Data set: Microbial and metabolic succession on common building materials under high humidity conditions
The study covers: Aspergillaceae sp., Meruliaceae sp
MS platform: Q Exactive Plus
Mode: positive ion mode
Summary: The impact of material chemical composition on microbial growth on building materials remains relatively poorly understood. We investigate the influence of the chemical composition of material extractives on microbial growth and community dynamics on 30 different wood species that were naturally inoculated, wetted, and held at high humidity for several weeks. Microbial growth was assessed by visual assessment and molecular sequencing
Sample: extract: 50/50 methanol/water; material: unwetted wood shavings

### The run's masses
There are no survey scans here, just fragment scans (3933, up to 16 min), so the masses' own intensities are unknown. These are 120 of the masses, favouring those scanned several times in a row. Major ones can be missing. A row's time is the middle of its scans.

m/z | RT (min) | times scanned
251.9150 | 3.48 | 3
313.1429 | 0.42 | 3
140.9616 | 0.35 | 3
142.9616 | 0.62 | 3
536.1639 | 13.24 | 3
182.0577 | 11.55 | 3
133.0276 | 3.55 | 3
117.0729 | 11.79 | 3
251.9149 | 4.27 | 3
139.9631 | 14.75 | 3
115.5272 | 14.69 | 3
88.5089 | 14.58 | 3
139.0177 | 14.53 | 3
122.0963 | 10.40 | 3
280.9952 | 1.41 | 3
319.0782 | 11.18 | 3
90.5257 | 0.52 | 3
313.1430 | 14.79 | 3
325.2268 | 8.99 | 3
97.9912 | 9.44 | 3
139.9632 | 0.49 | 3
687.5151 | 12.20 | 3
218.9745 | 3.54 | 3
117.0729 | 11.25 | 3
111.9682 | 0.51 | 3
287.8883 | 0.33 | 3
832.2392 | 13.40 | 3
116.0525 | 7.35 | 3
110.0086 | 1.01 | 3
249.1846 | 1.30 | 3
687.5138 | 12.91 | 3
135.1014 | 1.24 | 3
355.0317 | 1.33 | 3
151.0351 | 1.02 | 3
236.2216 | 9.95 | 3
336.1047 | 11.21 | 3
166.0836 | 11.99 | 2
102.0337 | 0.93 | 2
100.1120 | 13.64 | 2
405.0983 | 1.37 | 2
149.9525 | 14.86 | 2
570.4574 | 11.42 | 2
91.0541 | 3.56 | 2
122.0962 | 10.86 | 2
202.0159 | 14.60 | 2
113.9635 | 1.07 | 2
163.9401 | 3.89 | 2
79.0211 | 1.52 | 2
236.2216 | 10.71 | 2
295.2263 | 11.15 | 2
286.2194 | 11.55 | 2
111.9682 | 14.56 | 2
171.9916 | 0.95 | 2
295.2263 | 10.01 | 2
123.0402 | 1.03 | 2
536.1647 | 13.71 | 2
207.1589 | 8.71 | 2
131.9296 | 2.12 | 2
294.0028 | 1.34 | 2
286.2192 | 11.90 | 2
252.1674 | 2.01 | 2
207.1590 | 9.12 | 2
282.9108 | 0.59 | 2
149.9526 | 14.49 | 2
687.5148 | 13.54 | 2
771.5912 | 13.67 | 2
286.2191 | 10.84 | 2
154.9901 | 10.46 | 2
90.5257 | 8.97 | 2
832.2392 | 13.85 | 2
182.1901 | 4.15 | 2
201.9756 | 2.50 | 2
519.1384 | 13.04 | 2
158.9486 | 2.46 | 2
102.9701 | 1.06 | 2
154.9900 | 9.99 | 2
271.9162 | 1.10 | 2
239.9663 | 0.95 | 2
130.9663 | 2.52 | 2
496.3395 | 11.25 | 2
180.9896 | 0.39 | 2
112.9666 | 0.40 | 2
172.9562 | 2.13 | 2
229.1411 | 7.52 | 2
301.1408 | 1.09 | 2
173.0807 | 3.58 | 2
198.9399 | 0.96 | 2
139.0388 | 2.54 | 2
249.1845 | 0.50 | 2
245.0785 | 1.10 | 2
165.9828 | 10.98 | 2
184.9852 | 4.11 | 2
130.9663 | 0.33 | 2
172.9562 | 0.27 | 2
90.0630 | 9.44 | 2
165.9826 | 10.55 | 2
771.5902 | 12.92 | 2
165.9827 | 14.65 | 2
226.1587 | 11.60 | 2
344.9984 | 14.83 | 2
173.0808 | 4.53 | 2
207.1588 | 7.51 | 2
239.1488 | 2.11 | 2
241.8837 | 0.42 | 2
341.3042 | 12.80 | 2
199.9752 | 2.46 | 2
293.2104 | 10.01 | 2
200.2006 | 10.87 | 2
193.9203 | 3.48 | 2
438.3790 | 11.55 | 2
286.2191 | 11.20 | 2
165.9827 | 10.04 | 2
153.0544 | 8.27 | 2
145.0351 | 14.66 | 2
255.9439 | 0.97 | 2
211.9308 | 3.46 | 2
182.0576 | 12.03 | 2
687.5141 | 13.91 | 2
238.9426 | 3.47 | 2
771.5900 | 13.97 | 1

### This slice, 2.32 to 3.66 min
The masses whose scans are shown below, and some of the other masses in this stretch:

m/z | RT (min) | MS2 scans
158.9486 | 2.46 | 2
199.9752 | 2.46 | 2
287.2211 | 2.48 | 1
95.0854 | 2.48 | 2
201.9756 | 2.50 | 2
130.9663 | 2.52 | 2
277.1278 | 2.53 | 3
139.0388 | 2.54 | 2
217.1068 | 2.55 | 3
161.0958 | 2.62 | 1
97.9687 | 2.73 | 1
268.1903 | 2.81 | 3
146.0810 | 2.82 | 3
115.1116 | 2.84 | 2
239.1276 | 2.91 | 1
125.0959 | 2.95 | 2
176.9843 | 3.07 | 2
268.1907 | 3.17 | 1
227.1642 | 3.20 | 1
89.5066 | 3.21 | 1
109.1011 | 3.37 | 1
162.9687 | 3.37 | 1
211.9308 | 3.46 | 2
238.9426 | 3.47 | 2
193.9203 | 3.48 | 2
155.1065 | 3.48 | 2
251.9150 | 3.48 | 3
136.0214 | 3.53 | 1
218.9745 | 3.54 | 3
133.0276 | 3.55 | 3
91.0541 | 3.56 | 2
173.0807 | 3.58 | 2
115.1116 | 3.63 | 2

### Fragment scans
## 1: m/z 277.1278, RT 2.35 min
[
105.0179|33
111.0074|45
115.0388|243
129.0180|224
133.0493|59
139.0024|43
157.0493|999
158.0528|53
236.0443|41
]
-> Triethyl citrate, C12H20O7, [M+H]+, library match (level 2). SMILES CCOC(=O)C(O)(CC(=O)OCC)CC(=O)OCC. Compound class: Organic acids and derivatives > Carboxylic acids and derivatives.
Fragment ions: m/z 105.0179 C3H5O4+; m/z 111.0074 C5H3O3+; m/z 115.0388 C5H7O3+; m/z 129.0180 C5H5O4+; m/z 133.0493 C5H9O4+; m/z 157.0493 C7H9O4+

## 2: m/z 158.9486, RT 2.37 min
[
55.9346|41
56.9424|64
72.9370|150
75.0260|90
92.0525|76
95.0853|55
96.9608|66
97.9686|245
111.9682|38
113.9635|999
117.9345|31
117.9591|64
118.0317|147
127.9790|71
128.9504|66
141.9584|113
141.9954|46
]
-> Reads as inorganic or metal-containing ion. (p = 0.80)

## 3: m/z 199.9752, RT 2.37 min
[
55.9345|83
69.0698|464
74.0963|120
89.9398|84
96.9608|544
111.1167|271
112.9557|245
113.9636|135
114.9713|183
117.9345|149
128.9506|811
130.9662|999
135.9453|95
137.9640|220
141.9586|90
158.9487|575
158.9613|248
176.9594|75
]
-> Reads as inorganic or metal-containing ion. (p = 0.80)

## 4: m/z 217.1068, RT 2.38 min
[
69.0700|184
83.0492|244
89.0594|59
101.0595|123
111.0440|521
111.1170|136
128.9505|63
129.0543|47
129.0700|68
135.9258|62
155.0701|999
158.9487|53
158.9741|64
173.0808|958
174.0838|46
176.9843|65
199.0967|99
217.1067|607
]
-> Composition C10H17O5+; not identified further. (p = 0.99).
Fragment ions: m/z 69.0700 C5H9+; m/z 83.0492 C5H7O+; m/z 89.0594 C4H9O2+; m/z 101.0595 C5H9O2+; m/z 111.0440 C6H7O2+; m/z 111.1170 C8H15+; m/z 129.0543 C6H9O3+; m/z 155.0701 C8H11O3+; m/z 173.0808 C8H13O4+; m/z 199.0967 C10H15O4+; m/z 217.1067 precursor

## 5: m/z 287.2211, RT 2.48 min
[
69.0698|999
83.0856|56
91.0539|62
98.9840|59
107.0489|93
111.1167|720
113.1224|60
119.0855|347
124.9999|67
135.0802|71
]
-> Best structure, with high confidence: 2,2,4-Trimethyl-1,3-pentadienol diisobutyrate, CC(C)C(=O)OCC(C)(C)C(OC(=O)C(C)C)C(C)C (C16H30O4, [M+H]+). (p = 0.95). Class: Carboxylic acids and derivatives.
Fragment ions: m/z 69.0698 C5H9+; m/z 83.0856 C6H11+; m/z 91.0539 C7H7+; m/z 107.0489 C7H7O+; m/z 111.1167 C8H15+; m/z 119.0855 C9H11+; m/z 135.0802 C9H11O+
Candidates for C16H30O4 [M+H]+, with the chance of each: 2,2,4-Trimethyl-1,3-pentadienol diisobutyrate, CC(C)C(=O)OCC(C)(C)C(OC(=O)C(C)C)C(C)C 95%; none of these 5%

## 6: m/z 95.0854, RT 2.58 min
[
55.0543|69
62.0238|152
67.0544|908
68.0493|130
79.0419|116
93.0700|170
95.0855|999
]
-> Composition C7H11+; not identified further. May be an in-source fragment. (p = 0.99).
Fragment ions: m/z 55.0543 C4H7+; m/z 67.0544 C5H7+; m/z 95.0855 precursor

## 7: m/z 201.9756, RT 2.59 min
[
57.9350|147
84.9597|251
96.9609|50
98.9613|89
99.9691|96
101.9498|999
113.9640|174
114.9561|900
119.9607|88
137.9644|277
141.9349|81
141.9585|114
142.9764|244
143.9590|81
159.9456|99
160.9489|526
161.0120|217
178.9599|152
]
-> Reads as inorganic or metal-containing ion. (p = 0.80)

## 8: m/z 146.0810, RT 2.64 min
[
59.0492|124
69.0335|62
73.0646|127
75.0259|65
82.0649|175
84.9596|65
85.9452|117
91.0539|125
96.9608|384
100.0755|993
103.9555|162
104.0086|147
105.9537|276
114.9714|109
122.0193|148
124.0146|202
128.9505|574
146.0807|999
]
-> C6H12NO3+; most likely C6H11NO3 as [M+H]+. No structure assigned.

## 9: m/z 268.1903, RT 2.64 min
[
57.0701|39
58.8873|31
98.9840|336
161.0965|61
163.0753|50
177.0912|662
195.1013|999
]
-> Composition C15H26NO3+; not identified further. (p = 0.99).
Fragment ions: m/z 195.1013 C11H15O3+

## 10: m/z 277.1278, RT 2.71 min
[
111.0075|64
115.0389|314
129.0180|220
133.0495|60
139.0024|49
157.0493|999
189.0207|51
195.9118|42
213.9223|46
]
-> [M+H]+, C12H20O7, CCOC(=O)CC(O)(CC(=O)OCC)C(=O)OCC, Triethyl citrate [level 2]. Belongs to Organic acids and derivatives > Carboxylic acids and derivatives.
Fragment ions: m/z 111.0075 C5H3O3+; m/z 115.0389 C5H7O3+; m/z 129.0180 C5H5O4+; m/z 133.0495 C5H9O4+; m/z 157.0493 C7H9O4+

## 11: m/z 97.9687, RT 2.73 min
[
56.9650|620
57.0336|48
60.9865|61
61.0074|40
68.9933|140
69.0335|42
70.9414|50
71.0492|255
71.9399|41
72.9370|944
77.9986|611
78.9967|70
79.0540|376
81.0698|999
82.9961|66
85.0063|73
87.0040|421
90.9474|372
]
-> No formula scored well. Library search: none.

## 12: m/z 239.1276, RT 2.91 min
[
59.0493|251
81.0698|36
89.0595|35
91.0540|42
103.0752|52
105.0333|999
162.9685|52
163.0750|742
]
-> C13H19O4+; most likely C13H18O4 as [M+H]+. No structure assigned. (p = 0.99).
Fragment ions: m/z 59.0493 C3H7O+; m/z 91.0540 C7H7+; m/z 103.0752 C5H11O2+; m/z 105.0333 C7H5O+; m/z 163.0750 C10H11O2+
Candidates for C13H18O4 [M+H]+, with the chance of each: 2-[2-(2-methoxyethoxy)ethoxy]-1-phenylethanone, COCCOCCOCC(=O)c1ccccc1 14%; 1-(2-hydroxypropoxy)propan-2-yl benzoate, CC(O)COCC(C)OC(=O)c1ccccc1 9%; none of these 77%

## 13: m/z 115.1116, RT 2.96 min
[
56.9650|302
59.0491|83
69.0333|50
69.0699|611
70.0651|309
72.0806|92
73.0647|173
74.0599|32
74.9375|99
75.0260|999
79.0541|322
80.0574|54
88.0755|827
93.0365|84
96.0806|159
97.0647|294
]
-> Precursor loses C3H6 to 73.0647, C2H6O to 69.0699. Low-mass fragments fit 72.0806 C4H10N+, 70.0651 C4H8N+, 69.0699 C5H9+, 59.0491 C3H7O+. Possible markers: 70.0651 (proline immonium). No formula scored well. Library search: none.

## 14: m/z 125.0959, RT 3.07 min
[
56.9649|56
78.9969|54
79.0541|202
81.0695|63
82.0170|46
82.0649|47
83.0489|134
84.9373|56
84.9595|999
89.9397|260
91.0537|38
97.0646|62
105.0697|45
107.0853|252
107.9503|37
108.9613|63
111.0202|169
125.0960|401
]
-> Composition C8H13O+; not identified further. Much of the strong signal is not assigned to this ion.

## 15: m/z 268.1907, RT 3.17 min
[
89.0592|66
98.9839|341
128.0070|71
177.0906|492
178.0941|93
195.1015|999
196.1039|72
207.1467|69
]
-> Composition C15H26NO3+; not identified further. (p = 0.99).
Fragment ions: m/z 195.1015 C11H15O3+

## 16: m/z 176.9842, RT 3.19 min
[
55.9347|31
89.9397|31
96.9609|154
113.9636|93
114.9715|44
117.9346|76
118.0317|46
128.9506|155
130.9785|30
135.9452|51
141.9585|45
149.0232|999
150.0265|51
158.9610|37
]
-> Reads as inorganic or metal-containing ion. (p = 0.80)

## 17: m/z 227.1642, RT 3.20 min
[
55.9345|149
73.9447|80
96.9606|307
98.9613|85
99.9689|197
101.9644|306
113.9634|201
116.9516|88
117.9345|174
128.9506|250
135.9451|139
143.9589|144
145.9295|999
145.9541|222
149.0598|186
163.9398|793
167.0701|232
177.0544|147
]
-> Reads as inorganic or metal-containing ion. (p = 0.80)

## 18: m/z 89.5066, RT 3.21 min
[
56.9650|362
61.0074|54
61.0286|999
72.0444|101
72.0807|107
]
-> No formula scored well. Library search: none.

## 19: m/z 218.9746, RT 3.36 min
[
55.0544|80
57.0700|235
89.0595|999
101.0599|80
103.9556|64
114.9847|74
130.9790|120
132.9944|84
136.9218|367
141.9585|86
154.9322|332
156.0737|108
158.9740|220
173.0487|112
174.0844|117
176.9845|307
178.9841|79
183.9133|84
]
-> No formula scored well. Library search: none.

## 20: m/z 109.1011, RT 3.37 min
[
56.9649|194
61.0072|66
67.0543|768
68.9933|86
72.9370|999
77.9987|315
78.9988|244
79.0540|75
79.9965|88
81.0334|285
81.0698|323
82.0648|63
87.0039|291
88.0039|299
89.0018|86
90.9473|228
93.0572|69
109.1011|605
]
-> Best ion formula, uncertain: C8H13+. Much of the strong signal is not assigned to this ion.

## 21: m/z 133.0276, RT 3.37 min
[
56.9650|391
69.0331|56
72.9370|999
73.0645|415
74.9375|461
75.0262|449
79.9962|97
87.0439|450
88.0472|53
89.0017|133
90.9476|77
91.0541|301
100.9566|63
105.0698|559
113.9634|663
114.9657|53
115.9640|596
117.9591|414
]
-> No formula scored well. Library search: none.

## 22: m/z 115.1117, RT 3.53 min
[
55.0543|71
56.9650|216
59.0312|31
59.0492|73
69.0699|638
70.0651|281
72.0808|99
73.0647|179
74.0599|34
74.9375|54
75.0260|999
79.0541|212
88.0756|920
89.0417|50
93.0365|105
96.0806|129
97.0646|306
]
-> Precursor loses C3H6 to 73.0647, C2H6O to 69.0699. Low-mass fragments fit 72.0808 C4H10N+, 70.0651 C4H8N+, 69.0699 C5H9+, 59.0492 C3H7O+, 55.0543 C4H7+. Possible markers: 70.0651 (proline immonium). No formula scored well. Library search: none.

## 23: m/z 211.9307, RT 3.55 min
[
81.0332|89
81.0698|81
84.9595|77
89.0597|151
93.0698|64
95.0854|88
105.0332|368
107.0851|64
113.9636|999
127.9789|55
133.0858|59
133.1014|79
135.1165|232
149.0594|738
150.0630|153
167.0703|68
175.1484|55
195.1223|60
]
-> No formula scored well. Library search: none.

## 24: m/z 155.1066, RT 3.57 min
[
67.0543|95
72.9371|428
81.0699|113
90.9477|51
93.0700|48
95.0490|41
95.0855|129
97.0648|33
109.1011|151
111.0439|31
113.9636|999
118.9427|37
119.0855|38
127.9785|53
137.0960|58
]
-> C9H15O2+; most likely C9H14O2 as [M+H]+. No structure assigned. Much of the strong signal is not assigned to this ion.

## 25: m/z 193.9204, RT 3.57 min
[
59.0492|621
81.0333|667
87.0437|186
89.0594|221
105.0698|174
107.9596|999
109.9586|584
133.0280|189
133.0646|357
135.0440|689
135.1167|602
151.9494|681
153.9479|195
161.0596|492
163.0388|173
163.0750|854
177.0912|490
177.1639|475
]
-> No formula scored well. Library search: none.

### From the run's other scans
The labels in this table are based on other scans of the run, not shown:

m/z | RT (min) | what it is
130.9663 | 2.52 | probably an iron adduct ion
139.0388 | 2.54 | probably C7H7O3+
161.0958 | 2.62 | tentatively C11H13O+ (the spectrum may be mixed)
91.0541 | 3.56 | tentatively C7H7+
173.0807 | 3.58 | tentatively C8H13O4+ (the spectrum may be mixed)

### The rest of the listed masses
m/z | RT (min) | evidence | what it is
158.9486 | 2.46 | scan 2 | probably an inorganic or metal-containing ion
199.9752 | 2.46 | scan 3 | probably an inorganic or metal-containing ion
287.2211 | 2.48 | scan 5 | 2,2,4-Trimethyl-1,3-pentadienol diisobutyrate, C16H30O4 [M+H]+, usually a lab contaminant
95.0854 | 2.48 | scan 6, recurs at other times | C7H11+ (perhaps background, or a peak's tail)
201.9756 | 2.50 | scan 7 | probably an inorganic or metal-containing ion
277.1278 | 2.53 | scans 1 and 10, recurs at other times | putatively Triethyl citrate, C12H20O7 [M+H]+, usually a lab contaminant (perhaps background, or a peak's tail)
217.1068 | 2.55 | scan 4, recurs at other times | C10H17O5+ (perhaps background, or a peak's tail)
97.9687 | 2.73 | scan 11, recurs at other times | no label (perhaps background, or a peak's tail)
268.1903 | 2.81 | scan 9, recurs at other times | C15H26NO3+ (perhaps background, or a peak's tail)
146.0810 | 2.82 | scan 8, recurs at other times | probably C6H11NO3 [M+H]+ (perhaps background, or a peak's tail)
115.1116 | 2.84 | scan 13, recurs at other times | no label (perhaps background, or a peak's tail)
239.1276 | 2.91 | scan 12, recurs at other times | probably C13H18O4 [M+H]+ (perhaps background, or a peak's tail)
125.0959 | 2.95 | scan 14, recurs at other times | probably C8H13O+ (the spectrum may be mixed) (perhaps background, or a peak's tail)
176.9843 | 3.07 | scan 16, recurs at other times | probably an inorganic or metal-containing ion (perhaps background, or a peak's tail)
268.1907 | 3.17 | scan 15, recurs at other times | C15H26NO3+ (perhaps background, or a peak's tail)
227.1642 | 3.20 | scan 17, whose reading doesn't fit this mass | no label
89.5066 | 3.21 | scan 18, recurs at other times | no label (perhaps background, or a peak's tail)
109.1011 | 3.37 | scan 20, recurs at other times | tentatively C8H13+ (the spectrum may be mixed) (perhaps background, or a peak's tail)
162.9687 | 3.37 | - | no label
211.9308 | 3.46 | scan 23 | no label
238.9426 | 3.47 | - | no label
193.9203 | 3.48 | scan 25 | no label
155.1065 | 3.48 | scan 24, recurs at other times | probably C9H14O2 [M+H]+ (the spectrum may be mixed) (perhaps background, or a peak's tail)
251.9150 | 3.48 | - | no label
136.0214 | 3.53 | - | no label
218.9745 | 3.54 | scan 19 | no label
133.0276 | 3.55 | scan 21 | no label
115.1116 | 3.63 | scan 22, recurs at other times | no label (perhaps background, or a peak's tail)